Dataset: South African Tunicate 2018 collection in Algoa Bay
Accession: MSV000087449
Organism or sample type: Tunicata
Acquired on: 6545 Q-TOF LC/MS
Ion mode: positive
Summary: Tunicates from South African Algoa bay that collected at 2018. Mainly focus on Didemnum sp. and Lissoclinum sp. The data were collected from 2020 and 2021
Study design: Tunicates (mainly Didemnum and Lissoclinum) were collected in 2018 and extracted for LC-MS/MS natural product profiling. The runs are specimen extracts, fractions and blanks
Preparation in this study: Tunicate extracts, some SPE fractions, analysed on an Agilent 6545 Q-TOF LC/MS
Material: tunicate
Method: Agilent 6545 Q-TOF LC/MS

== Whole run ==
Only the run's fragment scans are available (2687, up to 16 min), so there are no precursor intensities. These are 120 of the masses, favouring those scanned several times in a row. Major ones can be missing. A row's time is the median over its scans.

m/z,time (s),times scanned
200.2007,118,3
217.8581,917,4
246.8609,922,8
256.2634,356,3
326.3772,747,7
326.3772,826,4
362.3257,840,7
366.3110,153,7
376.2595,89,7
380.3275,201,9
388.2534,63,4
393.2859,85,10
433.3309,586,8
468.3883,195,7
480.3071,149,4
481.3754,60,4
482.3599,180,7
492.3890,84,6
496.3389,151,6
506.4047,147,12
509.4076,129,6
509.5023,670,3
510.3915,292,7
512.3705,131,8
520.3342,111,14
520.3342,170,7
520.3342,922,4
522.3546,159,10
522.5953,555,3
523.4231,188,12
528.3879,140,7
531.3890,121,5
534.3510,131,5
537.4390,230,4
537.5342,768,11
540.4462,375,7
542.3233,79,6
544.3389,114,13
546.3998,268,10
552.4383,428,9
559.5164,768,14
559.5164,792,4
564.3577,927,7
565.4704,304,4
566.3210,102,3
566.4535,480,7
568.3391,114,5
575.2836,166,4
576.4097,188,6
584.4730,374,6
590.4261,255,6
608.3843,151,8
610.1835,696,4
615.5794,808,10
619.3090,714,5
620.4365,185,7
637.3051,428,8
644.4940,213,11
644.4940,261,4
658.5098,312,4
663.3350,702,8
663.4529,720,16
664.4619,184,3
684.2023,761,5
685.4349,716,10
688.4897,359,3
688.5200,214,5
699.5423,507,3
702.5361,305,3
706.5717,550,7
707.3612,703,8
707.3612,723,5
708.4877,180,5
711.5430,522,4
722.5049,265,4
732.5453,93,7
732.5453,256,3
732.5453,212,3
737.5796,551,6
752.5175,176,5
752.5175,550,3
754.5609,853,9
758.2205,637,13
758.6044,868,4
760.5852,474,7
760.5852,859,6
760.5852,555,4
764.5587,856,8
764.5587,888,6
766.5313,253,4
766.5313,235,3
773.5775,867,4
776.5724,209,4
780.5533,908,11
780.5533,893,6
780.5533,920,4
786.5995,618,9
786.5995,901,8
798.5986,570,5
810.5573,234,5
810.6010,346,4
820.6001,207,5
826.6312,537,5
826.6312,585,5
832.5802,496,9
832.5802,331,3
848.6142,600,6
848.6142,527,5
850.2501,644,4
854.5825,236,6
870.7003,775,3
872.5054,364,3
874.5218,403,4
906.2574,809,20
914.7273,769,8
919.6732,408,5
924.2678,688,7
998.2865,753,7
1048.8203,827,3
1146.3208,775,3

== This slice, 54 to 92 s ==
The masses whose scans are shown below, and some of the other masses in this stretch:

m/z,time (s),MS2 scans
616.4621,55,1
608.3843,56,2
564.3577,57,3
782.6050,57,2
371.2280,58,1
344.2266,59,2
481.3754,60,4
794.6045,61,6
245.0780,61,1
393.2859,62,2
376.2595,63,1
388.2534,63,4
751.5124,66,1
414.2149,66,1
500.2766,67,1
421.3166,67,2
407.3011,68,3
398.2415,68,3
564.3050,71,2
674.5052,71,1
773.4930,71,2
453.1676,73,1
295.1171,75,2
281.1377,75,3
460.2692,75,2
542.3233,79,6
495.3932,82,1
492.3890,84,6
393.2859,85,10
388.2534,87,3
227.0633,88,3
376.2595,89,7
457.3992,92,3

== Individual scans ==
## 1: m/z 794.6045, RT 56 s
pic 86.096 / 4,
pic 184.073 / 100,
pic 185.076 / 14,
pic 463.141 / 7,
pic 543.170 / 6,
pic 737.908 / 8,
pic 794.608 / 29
ether phosphatidylcholine; PC O-38:5; C46H84NO7P; [M+H]+.

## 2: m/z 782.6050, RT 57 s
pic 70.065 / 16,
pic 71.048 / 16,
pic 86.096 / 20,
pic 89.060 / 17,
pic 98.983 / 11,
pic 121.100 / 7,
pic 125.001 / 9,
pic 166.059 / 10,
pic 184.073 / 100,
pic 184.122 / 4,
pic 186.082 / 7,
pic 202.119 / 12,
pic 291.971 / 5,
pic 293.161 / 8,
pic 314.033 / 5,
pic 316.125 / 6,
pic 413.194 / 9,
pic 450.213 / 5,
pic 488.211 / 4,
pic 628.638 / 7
Fragments: 86.096 C5H12N+, 71.048 C4H7O+, 70.065 C4H8N+. Ion formula probably C45H85NO7P+.

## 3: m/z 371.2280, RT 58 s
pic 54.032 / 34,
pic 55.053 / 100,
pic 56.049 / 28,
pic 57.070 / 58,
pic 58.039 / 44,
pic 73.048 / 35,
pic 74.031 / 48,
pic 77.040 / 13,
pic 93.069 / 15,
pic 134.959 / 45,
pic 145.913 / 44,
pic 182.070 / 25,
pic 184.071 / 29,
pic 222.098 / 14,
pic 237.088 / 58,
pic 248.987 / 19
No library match. No confident formula. By mass alone: 57.070 C4H9+, 56.049 C3H6N+.

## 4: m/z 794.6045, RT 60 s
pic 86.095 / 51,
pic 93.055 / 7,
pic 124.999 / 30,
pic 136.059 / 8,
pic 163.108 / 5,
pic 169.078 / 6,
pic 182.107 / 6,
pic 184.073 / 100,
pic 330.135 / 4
Peaks explained: 124.999 C2H6O4P+, 93.055 C3H9O3+. [M+H]+ of PC O-38:5, C46H84NO7P (rule-based lipid annotation). Sum composition; the individual chains are not resolved.

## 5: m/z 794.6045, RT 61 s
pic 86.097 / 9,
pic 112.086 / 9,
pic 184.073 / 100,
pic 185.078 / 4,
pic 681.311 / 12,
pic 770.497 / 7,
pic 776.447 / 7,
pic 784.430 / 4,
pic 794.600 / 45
ether phosphatidylcholine; PC O-38:5; C46H84NO7P; [M+H]+. Sum composition; the individual chains are not resolved.

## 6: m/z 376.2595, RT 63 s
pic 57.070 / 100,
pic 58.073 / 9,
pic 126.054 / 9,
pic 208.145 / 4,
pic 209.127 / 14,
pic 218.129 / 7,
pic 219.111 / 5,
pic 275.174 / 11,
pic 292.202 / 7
Assigned product ions: 275.174 C16H23N2O2+, 57.070 C4H9+. Likely CC(C)(C)C(=O)Nc1cc(NC(=O)C(C)(C)C)cc(NC(=O)C(C)(C)C)c1 (C21H33N3O3, [M+H]+). Likely class: Benzene and substituted derivatives.
Candidates for C21H33N3O3 [M+H]+, with the chance of each: CC(C)(C)C(=O)Nc1cc(NC(=O)C(C)(C)C)cc(NC(=O)C(C)(C)C)c1, p=72%; not listed, p=28%

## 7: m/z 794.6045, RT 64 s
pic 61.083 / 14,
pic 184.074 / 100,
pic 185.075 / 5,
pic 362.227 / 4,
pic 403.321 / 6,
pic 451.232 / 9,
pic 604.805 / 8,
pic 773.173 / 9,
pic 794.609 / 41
[M+H]+ of PC O-38:5, C46H84NO7P (rule-based lipid annotation).

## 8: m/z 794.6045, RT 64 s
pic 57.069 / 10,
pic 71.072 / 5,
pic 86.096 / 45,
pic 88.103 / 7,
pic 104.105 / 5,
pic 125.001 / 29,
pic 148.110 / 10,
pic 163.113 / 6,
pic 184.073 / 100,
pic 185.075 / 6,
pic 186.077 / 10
[M+H]+ of PC O-38:5, C46H84NO7P (rule-based lipid annotation).

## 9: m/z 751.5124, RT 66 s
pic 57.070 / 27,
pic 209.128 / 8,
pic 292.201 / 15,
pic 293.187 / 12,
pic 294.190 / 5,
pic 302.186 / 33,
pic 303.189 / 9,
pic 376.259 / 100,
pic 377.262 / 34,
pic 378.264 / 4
Appears at about the same time as scan 6, and together they fit one molecule, C21H33N3O3, as [M+H]+ there and [2M+H]+ here. So this ion is probably C42H67N6O6+.

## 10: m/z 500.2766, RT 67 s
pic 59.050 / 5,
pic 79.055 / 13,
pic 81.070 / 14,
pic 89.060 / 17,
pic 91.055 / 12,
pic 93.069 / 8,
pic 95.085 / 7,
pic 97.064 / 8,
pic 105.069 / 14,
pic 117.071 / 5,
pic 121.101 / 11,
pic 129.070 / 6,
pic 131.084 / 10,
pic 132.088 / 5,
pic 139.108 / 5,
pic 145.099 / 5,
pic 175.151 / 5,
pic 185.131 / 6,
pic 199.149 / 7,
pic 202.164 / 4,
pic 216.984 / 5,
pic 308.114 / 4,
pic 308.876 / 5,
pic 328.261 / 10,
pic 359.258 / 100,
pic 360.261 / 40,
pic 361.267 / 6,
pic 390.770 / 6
Fragments: 359.258 C23H35O3+, 121.101 C9H13+, 105.069 C8H9+, 97.064 C6H9O+, 91.055 C7H7+, 81.070 C6H9+. Fragments are those of a lysophosphatidylethanolamine. Mass fits LPE 20:5, C25H42NO7P, as [M+H]+.

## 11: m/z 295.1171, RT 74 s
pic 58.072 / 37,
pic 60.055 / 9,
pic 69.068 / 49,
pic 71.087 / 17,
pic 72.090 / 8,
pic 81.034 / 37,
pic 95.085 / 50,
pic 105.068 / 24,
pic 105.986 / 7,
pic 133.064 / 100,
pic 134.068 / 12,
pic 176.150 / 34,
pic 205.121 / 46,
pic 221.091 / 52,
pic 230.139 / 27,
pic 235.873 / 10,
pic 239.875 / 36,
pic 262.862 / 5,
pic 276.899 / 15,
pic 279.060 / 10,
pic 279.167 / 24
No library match. No confident formula. Losses from the precursor: C6H10O5 to 133.064. By mass alone: 95.085 C7H11+, 81.034 C5H5O+.

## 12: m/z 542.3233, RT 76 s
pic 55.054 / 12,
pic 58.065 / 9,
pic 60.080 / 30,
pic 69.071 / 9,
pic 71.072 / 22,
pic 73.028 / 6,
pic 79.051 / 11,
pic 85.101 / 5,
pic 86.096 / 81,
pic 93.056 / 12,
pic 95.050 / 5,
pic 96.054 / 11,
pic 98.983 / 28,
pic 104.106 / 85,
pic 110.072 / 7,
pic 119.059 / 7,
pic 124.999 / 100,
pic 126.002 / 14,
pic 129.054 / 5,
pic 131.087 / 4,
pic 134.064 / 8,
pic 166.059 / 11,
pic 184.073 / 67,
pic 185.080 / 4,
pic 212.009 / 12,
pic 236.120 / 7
Fragment formulas: 124.999 C2H6O4P+, 104.106 C5H14NO+, 86.096 C5H12N+, 60.080 C3H10N+, 58.065 C3H8N+, 55.054 C4H7+. Fragments are those of a lysophosphatidylcholine. Mass fits LPC 20:5, C28H48NO7P, as [M+H]+.

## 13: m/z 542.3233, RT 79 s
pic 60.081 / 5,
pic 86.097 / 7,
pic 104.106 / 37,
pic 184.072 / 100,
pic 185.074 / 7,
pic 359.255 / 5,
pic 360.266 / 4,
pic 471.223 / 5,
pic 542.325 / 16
Fragments: 104.106 C5H14NO+, 86.097 C5H12N+. LPC 20:5, C28H48NO7P, [M+H]+; lysophosphatidylcholine by its class-specific fragments.

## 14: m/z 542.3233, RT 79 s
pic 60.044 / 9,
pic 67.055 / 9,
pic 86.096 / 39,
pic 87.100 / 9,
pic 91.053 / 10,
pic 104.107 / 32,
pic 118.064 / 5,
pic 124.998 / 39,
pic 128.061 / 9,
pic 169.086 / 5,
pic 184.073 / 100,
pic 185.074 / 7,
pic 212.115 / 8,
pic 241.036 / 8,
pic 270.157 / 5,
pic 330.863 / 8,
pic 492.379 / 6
Assigned product ions: 169.086 C9H13O3+, 118.064 C8H8N+, 104.107 C5H14NO+, 86.096 C5H12N+, 67.055 C5H7+, 60.044 C2H6NO+. Lipid: LPC 20:5 (C28H48NO7P, [M+H]+).

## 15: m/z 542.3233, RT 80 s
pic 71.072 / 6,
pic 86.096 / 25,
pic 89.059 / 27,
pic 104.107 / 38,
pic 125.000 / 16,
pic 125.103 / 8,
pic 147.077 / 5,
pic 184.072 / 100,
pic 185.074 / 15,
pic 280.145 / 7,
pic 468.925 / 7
Fragment formulas: 125.000 C2H6O4P+, 104.107 C5H14NO+, 86.096 C5H12N+. LPC 20:5, C28H48NO7P, [M+H]+; lysophosphatidylcholine by its class-specific fragments.

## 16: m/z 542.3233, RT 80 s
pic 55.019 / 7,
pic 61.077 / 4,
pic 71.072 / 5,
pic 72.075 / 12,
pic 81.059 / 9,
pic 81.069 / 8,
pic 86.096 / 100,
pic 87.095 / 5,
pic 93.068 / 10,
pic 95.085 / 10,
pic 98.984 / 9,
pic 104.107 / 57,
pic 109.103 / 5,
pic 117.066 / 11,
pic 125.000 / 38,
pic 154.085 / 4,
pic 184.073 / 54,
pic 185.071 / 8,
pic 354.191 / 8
Peaks explained: 125.000 C2H6O4P+, 104.107 C5H14NO+, 86.096 C5H12N+. [M+H]+ of LPC 20:5, C28H48NO7P (rule-based lipid annotation).

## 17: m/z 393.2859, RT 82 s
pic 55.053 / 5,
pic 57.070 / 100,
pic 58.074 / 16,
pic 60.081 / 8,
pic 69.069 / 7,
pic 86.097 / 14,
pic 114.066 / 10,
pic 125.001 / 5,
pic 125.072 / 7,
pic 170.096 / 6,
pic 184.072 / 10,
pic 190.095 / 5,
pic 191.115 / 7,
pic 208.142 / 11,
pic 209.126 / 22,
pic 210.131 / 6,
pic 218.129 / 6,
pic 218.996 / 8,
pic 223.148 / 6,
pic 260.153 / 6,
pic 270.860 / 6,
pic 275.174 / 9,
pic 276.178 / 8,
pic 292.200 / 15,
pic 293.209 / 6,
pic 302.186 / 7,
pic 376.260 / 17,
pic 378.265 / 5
Fragment formulas: 376.260 C21H34N3O3+, 57.070 C4H9+. Ion formula probably C21H37N4O3+.
Candidates for C21H33N3O3 [M+NH4]+, with the chance of each: CC(C)(C)C(=O)Nc1cc(NC(=O)C(C)(C)C)cc(NC(=O)C(C)(C)C)c1, p=18%; not listed, p=82%

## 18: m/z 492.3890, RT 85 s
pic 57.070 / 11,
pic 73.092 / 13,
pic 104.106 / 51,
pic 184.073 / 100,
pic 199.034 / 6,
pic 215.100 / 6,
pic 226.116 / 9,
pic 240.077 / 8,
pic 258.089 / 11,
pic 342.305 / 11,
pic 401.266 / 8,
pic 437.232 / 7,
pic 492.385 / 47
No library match. No confident formula. By mass alone: 104.106 C5H14NO+, 57.070 C4H9+. Commonly read as 104.106 (choline), though other structures fit.

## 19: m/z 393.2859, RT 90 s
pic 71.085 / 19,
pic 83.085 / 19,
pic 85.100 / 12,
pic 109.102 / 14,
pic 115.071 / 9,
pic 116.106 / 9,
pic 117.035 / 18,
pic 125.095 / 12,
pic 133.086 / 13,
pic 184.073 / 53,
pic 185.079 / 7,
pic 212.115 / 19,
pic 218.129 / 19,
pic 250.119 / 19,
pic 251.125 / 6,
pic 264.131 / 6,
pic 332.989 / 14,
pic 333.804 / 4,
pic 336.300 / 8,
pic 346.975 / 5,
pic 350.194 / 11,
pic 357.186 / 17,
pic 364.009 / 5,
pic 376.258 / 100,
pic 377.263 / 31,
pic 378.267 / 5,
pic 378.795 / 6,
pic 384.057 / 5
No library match. No confident formula. Losses from the precursor: NH3 to 376.258. By mass alone: 133.086 C6H13O3+, 83.085 C6H11+, 71.085 C5H11+.

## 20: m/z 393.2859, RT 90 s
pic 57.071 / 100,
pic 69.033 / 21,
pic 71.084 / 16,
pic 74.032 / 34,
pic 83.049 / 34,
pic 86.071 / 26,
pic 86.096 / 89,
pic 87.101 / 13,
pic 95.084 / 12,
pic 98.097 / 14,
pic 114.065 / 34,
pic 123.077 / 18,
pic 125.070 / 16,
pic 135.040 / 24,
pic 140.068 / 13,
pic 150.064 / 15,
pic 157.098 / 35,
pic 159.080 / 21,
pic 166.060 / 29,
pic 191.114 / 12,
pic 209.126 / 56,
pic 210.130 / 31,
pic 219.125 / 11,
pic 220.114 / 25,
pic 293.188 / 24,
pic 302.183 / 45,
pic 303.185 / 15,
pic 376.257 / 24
Ion formula probably C21H37N4O3+. This ion alone may not settle the call.

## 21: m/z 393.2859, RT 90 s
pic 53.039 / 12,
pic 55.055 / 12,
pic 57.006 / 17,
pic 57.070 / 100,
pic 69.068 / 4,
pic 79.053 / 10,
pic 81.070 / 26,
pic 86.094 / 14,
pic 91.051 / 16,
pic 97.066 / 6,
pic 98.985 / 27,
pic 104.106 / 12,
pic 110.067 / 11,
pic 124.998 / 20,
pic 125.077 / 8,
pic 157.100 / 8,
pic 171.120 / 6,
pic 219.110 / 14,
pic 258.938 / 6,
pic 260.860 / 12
[M+NH4]+ of C21H33N3O3; best candidate, uncertain: CC(C)(C)C(=O)Nc1cc(NC(=O)C(C)(C)C)cc(NC(=O)C(C)(C)C)c1. A better scan would help confirm this.
Candidates for C21H33N3O3 [M+NH4]+, with the chance of each: CC(C)(C)C(=O)Nc1cc(NC(=O)C(C)(C)C)cc(NC(=O)C(C)(C)C)c1, p=65%; CC(C)(C)C(=O)Nc1cccc(NC(=O)C(C)(C)C)c1NC(=O)C(C)(C)C, p=3%; not listed, p=32%

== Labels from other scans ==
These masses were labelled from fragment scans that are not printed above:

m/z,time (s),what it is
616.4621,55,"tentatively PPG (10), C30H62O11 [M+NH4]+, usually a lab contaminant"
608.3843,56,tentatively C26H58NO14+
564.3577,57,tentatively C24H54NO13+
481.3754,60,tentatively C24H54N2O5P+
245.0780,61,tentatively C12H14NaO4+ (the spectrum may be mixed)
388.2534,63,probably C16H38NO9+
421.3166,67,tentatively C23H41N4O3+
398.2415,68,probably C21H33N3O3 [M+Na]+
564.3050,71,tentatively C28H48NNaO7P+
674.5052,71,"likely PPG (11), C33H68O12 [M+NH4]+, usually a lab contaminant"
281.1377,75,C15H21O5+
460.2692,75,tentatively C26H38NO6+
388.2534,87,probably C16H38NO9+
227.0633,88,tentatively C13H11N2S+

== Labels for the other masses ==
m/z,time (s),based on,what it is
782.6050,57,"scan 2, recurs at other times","tentatively C45H85NO7P+ (perhaps background, or a peak's tail)"
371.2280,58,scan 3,unassigned
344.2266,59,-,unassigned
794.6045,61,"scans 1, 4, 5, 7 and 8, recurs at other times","PC O-38:5, C46H84NO7P [M+H]+ (perhaps background, or a peak's tail)"
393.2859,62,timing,"probably [M+NH4]+ of the molecule that gives 376.2595 (C21H33N3O3), usually a lab contaminant"
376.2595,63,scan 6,"likely CC(C)(C)C(=O)Nc1cc(NC(=O)C(C)(C)C)cc(NC(=O)C(C)(C)C)c1, C21H33N3O3 [M+H]+, usually a lab contaminant"
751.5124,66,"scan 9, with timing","probably [2M+H]+ of the molecule that gives 376.2595 (C21H33N3O3), usually a lab contaminant"
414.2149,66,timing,"probably [M+K]+ of the molecule that gives 376.2595 (C21H33N3O3), usually a lab contaminant"
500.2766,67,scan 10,"LPE 20:5, C25H42NO7P [M+H]+"
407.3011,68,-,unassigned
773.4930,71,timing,probably [2M+Na]+ of the molecule that gives 398.2415 (C21H33N3O3)
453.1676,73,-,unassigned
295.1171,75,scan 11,unassigned
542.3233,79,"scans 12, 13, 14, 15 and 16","LPC 20:5, C28H48NO7P [M+H]+"
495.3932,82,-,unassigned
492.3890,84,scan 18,unassigned
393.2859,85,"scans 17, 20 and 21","tentatively CC(C)(C)C(=O)Nc1cc(NC(=O)C(C)(C)C)cc(NC(=O)C(C)(C)C)c1, C21H33N3O3 [M+NH4]+, usually a lab contaminant"
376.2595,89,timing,"probably [M+H]+ of the molecule that gives 393.2859 (C21H33N3O3), usually a lab contaminant"
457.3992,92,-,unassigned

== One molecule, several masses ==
- At 63 s, 4 masses probably come from one molecule, likely CC(C)(C)C(=O)Nc1cc(NC(=O)C(C)(C)C)cc(NC(=O)C(C)(C)C)c1 (C21H33N3O3), usually a lab contaminant: 376.2595 [M+H]+, 393.2859 [M+NH4]+, 414.2149 [M+K]+ and 751.5124 [2M+H]+.
- At 68 s, 2 masses probably come from one molecule, C21H33N3O3: 398.2415 [M+Na]+ and 773.4930 [2M+Na]+.
- At 85 s, 2 masses probably come from one molecule, tentatively CC(C)(C)C(=O)Nc1cc(NC(=O)C(C)(C)C)cc(NC(=O)C(C)(C)C)c1 (C21H33N3O3), usually a lab contaminant: 393.2859 [M+NH4]+ and 376.2595 [M+H]+.